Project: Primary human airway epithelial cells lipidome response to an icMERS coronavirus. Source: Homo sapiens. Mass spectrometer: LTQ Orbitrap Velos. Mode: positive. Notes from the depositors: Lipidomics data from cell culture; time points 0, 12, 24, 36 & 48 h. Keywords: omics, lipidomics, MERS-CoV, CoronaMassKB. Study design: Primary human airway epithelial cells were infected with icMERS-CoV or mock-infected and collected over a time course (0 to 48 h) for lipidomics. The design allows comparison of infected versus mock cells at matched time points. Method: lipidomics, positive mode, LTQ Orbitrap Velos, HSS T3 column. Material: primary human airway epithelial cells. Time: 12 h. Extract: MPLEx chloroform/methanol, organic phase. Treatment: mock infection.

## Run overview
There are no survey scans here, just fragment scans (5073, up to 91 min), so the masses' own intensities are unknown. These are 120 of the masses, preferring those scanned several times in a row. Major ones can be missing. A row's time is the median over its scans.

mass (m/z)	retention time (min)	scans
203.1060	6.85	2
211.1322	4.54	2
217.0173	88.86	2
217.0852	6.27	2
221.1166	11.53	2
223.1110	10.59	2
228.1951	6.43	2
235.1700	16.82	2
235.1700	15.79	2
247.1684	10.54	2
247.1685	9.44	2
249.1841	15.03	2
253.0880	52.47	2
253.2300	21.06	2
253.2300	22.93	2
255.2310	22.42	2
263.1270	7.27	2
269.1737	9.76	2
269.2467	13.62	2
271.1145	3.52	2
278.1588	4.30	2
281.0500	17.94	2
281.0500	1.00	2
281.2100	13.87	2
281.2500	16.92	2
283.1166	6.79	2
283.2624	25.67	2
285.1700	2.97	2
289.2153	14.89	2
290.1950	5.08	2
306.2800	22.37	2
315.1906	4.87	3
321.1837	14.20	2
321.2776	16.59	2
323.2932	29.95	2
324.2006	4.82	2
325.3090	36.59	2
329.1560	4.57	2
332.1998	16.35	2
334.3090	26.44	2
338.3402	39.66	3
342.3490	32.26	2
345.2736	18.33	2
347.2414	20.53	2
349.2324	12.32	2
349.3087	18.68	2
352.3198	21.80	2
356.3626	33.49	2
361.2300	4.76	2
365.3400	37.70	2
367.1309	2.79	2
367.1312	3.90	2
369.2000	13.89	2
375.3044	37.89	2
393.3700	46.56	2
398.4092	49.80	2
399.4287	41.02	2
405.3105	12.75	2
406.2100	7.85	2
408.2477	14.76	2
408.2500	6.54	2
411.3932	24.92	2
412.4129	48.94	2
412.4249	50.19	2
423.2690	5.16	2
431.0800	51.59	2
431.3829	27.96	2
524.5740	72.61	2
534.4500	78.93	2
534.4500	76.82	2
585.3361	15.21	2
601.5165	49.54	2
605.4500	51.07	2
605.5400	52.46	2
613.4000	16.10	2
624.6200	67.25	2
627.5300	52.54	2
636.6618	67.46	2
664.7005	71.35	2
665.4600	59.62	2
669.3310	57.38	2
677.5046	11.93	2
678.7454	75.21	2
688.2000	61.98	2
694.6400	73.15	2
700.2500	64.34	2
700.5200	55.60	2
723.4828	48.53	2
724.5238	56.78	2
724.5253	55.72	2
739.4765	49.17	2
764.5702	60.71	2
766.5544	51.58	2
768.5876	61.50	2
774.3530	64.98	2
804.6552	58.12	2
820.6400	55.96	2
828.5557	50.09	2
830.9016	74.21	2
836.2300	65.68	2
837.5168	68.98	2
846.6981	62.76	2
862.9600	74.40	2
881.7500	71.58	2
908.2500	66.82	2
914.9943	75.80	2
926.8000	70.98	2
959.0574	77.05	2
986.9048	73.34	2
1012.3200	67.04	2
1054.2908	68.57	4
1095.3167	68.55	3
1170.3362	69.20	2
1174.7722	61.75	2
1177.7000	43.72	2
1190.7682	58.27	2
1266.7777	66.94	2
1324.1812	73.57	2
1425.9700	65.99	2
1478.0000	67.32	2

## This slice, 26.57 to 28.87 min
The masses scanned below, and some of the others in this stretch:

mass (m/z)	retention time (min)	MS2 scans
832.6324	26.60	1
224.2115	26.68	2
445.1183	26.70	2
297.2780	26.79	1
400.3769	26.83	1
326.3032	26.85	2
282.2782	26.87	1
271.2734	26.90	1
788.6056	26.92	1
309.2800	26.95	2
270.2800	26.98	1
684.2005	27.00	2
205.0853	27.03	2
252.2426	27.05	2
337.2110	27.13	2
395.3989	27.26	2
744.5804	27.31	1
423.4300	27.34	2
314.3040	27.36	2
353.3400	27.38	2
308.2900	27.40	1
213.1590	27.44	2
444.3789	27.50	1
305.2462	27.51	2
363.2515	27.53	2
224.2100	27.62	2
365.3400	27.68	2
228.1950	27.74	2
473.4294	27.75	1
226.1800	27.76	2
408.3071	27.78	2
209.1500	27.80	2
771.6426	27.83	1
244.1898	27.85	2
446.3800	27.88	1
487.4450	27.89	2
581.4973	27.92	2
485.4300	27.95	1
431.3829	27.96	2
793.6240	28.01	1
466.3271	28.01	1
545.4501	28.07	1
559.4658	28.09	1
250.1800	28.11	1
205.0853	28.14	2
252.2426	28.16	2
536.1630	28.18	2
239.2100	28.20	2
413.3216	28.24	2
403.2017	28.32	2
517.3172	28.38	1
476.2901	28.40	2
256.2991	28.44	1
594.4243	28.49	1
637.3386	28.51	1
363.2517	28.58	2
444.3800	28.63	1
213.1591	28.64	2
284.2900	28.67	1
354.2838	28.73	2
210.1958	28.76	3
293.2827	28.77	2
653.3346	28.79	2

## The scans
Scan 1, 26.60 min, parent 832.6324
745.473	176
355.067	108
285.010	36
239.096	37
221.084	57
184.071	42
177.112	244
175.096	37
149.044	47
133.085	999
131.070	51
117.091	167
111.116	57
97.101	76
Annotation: Likely formula C42H86O14 ([M+NH4]+, ion C42H90NO14+). Class: Organooxygen compounds.
Peak assignments: 177.112 C8H17O4+; 149.044 C5H9O5+; 133.085 C6H13O3+; 131.070 C6H11O3+; 117.091 C6H13O2+; 111.116 C8H15+; 97.101 C7H13+
Structure candidates for C42H86O14 [M+NH4]+, most likely first: 0.55 CCCCCCCCCCCCCCCCOCCOCCOCCOCCOCCOCCOCCOCCOCCOCCOCCOCCOCCO; 0.45 not listed

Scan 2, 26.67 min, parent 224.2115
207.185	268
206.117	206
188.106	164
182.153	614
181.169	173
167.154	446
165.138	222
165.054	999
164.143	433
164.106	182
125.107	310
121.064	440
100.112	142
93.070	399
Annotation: Ion formula probably C13H26N3+. This spectrum alone may not be enough to confirm it.

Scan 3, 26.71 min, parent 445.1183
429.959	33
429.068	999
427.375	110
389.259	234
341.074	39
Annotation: Reads as siloxane background ion. This scan alone may not settle the call.

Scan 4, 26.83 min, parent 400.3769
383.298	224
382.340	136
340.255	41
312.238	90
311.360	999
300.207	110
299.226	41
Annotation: Ion formula probably C24H50NO3+. Some main peaks are unassigned, so the spectrum may be mixed.

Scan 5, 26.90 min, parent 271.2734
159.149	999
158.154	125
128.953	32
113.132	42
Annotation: Likely formula C16H34N2O ([M+H]+, ion C16H35N2O+). Class: Organonitrogen compounds.
Peak assignments: 159.149 C8H19N2O+; 158.154 C9H20NO+; 113.132 C8H17+
Structure candidates for C16H34N2O [M+H]+, most likely first: 0.23 N,N-dioctylnitrous amide, CCCCCCCCN(CCCCCCCC)N=O; 0.04 N,N-bis(2-ethylhexyl)nitrous amide, CCCCC(CC)CN(CC(CC)CCCC)N=O; 0.73 not listed

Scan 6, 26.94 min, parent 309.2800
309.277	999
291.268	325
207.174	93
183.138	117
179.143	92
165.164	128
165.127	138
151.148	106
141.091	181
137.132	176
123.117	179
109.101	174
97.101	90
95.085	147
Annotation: Fragments with one fitting formula: 165.164 C12H21+, 165.127 C11H17O+, 151.148 C11H19+, 141.091 C8H13O2+, 137.132 C10H17+, 123.117 C9H15+, 109.101 C8H13+, 97.101 C7H13+, 95.085 C7H11+.

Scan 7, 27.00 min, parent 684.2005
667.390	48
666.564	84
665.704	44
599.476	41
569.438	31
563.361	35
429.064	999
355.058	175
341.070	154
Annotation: Reads as siloxane background ion. This scan alone may not settle the call.

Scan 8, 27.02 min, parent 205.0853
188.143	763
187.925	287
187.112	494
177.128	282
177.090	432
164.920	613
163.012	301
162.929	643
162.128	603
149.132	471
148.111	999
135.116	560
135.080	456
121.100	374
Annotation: Ion formula probably C12H13O3+. This spectrum alone may not be enough to confirm it.

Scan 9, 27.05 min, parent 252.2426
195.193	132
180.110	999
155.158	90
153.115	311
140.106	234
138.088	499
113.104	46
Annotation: Composition C15H30N3+; not identified further. This scan alone may not settle the call. Some main peaks are unassigned, so the spectrum may be mixed.

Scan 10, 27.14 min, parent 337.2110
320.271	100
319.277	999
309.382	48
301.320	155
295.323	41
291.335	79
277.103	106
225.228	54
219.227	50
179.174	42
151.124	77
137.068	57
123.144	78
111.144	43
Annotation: Composition C18H29N2O4+; not identified further. This scan alone may not settle the call. Some main peaks are unassigned, so the spectrum may be mixed.

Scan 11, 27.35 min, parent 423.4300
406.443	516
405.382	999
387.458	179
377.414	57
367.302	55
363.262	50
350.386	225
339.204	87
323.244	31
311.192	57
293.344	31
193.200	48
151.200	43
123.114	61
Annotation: Composition C27H55N2O+; not identified further. This scan alone may not settle the call. Some main peaks are unassigned, so the spectrum may be mixed.

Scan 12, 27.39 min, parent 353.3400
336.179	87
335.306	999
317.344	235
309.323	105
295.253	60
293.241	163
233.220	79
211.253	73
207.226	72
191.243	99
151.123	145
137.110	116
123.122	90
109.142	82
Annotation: Composition C23H45O2+; not identified further. This scan alone may not settle the call. Some main peaks are unassigned, so the spectrum may be mixed.

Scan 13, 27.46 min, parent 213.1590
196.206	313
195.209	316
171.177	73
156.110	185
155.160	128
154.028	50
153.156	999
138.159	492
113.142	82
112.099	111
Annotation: Composition C11H21N2O2+; not identified further. This scan alone may not settle the call. Some main peaks are unassigned, so the spectrum may be mixed.

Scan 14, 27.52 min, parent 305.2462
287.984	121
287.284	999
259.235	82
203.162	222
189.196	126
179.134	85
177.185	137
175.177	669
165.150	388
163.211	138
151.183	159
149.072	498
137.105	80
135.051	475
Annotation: Composition C20H33O2+; not identified further. This scan alone may not settle the call. Some main peaks are unassigned, so the spectrum may be mixed.

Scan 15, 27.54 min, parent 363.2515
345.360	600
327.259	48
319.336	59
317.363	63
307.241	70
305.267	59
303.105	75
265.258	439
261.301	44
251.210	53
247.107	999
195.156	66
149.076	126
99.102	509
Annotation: Composition C22H35O4+; not identified further. This scan alone may not settle the call. Some main peaks are unassigned, so the spectrum may be mixed.

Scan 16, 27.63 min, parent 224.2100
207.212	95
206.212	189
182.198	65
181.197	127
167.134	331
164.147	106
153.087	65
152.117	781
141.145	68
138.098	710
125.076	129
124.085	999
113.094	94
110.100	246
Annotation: Ion formula probably C13H26N3+. This scan alone may not settle the call. Some main peaks are unassigned, so the spectrum may be mixed.

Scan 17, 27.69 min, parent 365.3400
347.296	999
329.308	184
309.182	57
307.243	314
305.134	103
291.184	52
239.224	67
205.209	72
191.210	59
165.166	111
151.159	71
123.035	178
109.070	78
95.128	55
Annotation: Composition C24H45O2+; not identified further. This scan alone may not settle the call. Some main peaks are unassigned, so the spectrum may be mixed.

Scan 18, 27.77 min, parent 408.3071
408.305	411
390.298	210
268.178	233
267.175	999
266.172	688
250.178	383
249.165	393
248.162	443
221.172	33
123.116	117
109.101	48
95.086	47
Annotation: Losses from the precursor: H2O to 390.298. Fragments with one fitting formula: 123.116 C9H15+.

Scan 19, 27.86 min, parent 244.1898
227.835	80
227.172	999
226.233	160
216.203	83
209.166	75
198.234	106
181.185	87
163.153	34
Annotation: Composition C13H26NO3+; not identified further. This scan alone may not settle the call. Some main peaks are unassigned, so the spectrum may be mixed.

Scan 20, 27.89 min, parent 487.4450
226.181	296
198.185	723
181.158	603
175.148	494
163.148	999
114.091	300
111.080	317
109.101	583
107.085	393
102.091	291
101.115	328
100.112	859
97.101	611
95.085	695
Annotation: Candidate ion formulas, none certain: C28H59N2O4+ 0.61. Under C28H59N2O4+: peaks explained: 226.181 C13H24NO2+, 198.185 C12H24NO+, 181.158 C12H21O+, 175.148 C13H19+, 163.148 C12H19+, 114.091 C6H12NO+, 111.080 C7H11O+, 109.101 C8H13+, 107.085 C8H11+, 102.091 C5H12NO+, 100.112 C6H14N+, 97.101 C7H13+, 95.085 C7H11+.

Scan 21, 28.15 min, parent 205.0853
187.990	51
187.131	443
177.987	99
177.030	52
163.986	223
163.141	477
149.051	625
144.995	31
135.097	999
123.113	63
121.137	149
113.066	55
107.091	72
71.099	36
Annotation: Composition C12H13O3+; not identified further. This scan alone may not settle the call. Some main peaks are unassigned, so the spectrum may be mixed.

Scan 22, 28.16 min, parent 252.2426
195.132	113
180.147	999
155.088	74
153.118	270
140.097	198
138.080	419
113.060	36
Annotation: Composition C15H30N3+; not identified further. This scan alone may not settle the call. Some main peaks are unassigned, so the spectrum may be mixed.

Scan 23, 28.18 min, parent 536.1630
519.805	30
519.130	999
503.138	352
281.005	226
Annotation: Reads as siloxane background ion. This scan alone may not settle the call.

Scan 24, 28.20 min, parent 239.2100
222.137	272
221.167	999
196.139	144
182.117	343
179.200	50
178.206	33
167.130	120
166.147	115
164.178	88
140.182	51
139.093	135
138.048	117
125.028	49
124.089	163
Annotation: Composition C14H27N2O+; not identified further. This scan alone may not settle the call. Some main peaks are unassigned, so the spectrum may be mixed.

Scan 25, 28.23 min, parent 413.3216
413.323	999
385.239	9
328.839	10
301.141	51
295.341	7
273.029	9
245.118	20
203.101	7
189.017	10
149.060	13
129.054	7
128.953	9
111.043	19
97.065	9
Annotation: Ion formula probably C22H46NaO5+. Another ion of the same compound would help confirm this.

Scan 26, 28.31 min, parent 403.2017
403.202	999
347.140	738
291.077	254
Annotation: Ion formula probably C23H32O4P+.
Peak assignments: 403.202 precursor; 347.140 C19H24O4P+; 291.077 C15H16O4P+
Structure candidates for C23H31O4P [M+H]+, most likely first: 0.16 Cc1cc2c(c(C(C)(C)C)c1)OP(=O)(O)Oc1c(cc(C)cc1C(C)(C)C)C2; 0.84 not listed

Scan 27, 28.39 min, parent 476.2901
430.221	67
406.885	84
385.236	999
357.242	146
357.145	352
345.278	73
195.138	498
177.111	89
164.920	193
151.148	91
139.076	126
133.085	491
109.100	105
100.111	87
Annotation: Candidate ion formulas, none certain: C27H43NO4P+ 0.80. If right, neutral C27H42NO4P, [M+H]+. Under C27H43NO4P+: peaks explained: 151.148 C11H19+, 109.100 C8H13+, 100.111 C6H14N+.

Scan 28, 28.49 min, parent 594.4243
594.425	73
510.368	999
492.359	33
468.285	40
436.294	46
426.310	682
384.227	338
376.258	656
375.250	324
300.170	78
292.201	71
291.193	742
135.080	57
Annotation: Candidate ion formulas, none certain: C36H56N3O4+ 0.36.

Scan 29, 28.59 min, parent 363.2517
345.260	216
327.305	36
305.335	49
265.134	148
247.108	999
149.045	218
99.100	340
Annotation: Composition C22H35O4+; not identified further. This scan alone may not settle the call. Some main peaks are unassigned, so the spectrum may be mixed.

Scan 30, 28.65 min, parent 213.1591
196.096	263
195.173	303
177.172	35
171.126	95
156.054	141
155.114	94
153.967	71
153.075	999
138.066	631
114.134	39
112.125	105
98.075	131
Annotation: Composition C11H21N2O2+; not identified further. This scan alone may not settle the call. Some main peaks are unassigned, so the spectrum may be mixed.

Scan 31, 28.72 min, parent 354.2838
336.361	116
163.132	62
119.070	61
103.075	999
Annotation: Ion formula probably C17H40NO6+. Class: Organooxygen compounds.
Peak assignments: 163.132 C8H19O3+; 119.070 C5H11O3+; 103.075 C5H11O2+
Structure candidates for C17H36O6 [M+NH4]+, most likely first: 0.30 CCCCOCCOCCOCOCCOCCOCCCC; 0.70 not listed

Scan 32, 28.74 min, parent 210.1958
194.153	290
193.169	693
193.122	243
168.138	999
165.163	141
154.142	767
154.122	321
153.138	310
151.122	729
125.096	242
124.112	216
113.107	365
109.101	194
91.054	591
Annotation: Likely formula C12H23N3 ([M+H]+, ion C12H24N3+). This scan alone may not settle the call.
Peak assignments: 193.169 C12H21N2+; 153.138 C9H17N2+; 151.122 C9H15N2+; 124.112 C8H14N+; 113.107 C6H13N2+; 109.101 C8H13+; 91.054 C7H7+

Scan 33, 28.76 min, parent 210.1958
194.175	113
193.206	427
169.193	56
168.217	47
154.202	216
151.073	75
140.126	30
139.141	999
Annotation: Composition C12H24N3+; not identified further. This scan alone may not settle the call. Some main peaks are unassigned, so the spectrum may be mixed.

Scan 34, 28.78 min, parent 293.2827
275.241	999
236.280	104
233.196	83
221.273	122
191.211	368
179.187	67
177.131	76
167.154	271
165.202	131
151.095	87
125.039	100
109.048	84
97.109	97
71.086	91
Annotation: Composition C20H37O+; not identified further. This scan alone may not settle the call. Some main peaks are unassigned, so the spectrum may be mixed.

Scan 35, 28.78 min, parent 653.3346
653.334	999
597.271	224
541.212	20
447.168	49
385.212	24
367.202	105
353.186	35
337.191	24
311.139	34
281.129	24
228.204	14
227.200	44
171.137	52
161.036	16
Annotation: Losses from the precursor: C4H8 to 597.271. Candidate ion formulas, none certain: C34H55O8P2+ 0.09.

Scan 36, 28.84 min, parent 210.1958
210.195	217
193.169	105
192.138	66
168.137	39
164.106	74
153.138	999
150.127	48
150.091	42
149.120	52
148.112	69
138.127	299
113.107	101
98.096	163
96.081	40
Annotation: Likely formula C12H23N3 ([M+H]+, ion C12H24N3+).
Peak assignments: 210.195 precursor; 193.169 C12H21N2+; 153.138 C9H17N2+; 150.127 C10H16N+; 138.127 C9H16N+; 113.107 C6H13N2+; 98.096 C6H12N+

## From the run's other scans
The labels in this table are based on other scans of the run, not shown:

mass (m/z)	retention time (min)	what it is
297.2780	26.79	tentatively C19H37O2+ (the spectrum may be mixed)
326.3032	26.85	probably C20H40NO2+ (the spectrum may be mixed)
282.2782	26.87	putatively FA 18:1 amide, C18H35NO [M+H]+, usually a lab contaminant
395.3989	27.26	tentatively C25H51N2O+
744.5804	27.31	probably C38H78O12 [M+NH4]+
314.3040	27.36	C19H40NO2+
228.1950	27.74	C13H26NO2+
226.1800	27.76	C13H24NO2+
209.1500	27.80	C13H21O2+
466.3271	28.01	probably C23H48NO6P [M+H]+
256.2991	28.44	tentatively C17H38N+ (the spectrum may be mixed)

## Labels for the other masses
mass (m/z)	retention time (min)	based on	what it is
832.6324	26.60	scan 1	probably C42H86O14 [M+NH4]+
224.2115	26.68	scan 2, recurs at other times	tentatively C13H26N3+ (perhaps background, or a peak's tail)
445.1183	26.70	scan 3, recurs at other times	probably a siloxane background ion (perhaps background, or a peak's tail)
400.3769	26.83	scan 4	tentatively C24H50NO3+ (the spectrum may be mixed)
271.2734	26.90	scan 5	probably C16H34N2O [M+H]+
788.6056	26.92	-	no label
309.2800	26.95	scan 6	no label
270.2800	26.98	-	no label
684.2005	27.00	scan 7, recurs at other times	probably a siloxane background ion (perhaps background, or a peak's tail)
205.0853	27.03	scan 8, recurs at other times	tentatively C12H13O3+ (perhaps background, or a peak's tail)
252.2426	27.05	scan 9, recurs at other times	probably C15H30N3+ (the spectrum may be mixed) (perhaps background, or a peak's tail)
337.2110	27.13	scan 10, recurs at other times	probably C18H29N2O4+ (the spectrum may be mixed) (perhaps background, or a peak's tail)
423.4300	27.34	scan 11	probably C27H55N2O+ (the spectrum may be mixed)
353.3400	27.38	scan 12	probably C23H45O2+ (the spectrum may be mixed)
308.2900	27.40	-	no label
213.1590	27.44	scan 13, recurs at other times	probably C11H21N2O2+ (the spectrum may be mixed) (perhaps background, or a peak's tail)
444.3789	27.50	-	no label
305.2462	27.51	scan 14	probably C20H33O2+ (the spectrum may be mixed)
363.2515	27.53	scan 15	probably C22H35O4+ (the spectrum may be mixed)
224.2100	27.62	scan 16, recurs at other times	tentatively C13H26N3+ (the spectrum may be mixed) (perhaps background, or a peak's tail)
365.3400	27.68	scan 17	probably C24H45O2+ (the spectrum may be mixed)
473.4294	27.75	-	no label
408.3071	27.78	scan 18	no label
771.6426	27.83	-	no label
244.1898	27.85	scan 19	probably C13H26NO3+ (the spectrum may be mixed)
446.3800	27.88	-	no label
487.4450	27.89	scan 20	no label
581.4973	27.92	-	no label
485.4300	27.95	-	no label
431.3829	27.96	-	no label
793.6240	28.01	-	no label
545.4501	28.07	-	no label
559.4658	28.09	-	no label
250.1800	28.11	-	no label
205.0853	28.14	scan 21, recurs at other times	probably C12H13O3+ (the spectrum may be mixed) (perhaps background, or a peak's tail)
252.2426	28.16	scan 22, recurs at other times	probably C15H30N3+ (the spectrum may be mixed) (perhaps background, or a peak's tail)
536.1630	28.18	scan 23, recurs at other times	probably a siloxane background ion (perhaps background, or a peak's tail)
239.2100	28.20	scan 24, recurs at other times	probably C14H27N2O+ (the spectrum may be mixed) (perhaps background, or a peak's tail)
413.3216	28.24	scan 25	tentatively C22H46NaO5+
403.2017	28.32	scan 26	tentatively C23H32O4P+
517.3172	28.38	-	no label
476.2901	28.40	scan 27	no label
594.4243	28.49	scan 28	no label
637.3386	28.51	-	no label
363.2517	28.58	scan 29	probably C22H35O4+ (the spectrum may be mixed)
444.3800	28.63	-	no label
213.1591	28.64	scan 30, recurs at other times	probably C11H21N2O2+ (the spectrum may be mixed) (perhaps background, or a peak's tail)
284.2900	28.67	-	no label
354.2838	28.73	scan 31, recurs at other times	tentatively C17H40NO6+ (perhaps background, or a peak's tail)
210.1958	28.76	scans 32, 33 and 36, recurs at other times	probably C12H23N3 [M+H]+ (perhaps background, or a peak's tail)
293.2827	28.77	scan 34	probably C20H37O+ (the spectrum may be mixed)
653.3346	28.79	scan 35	no label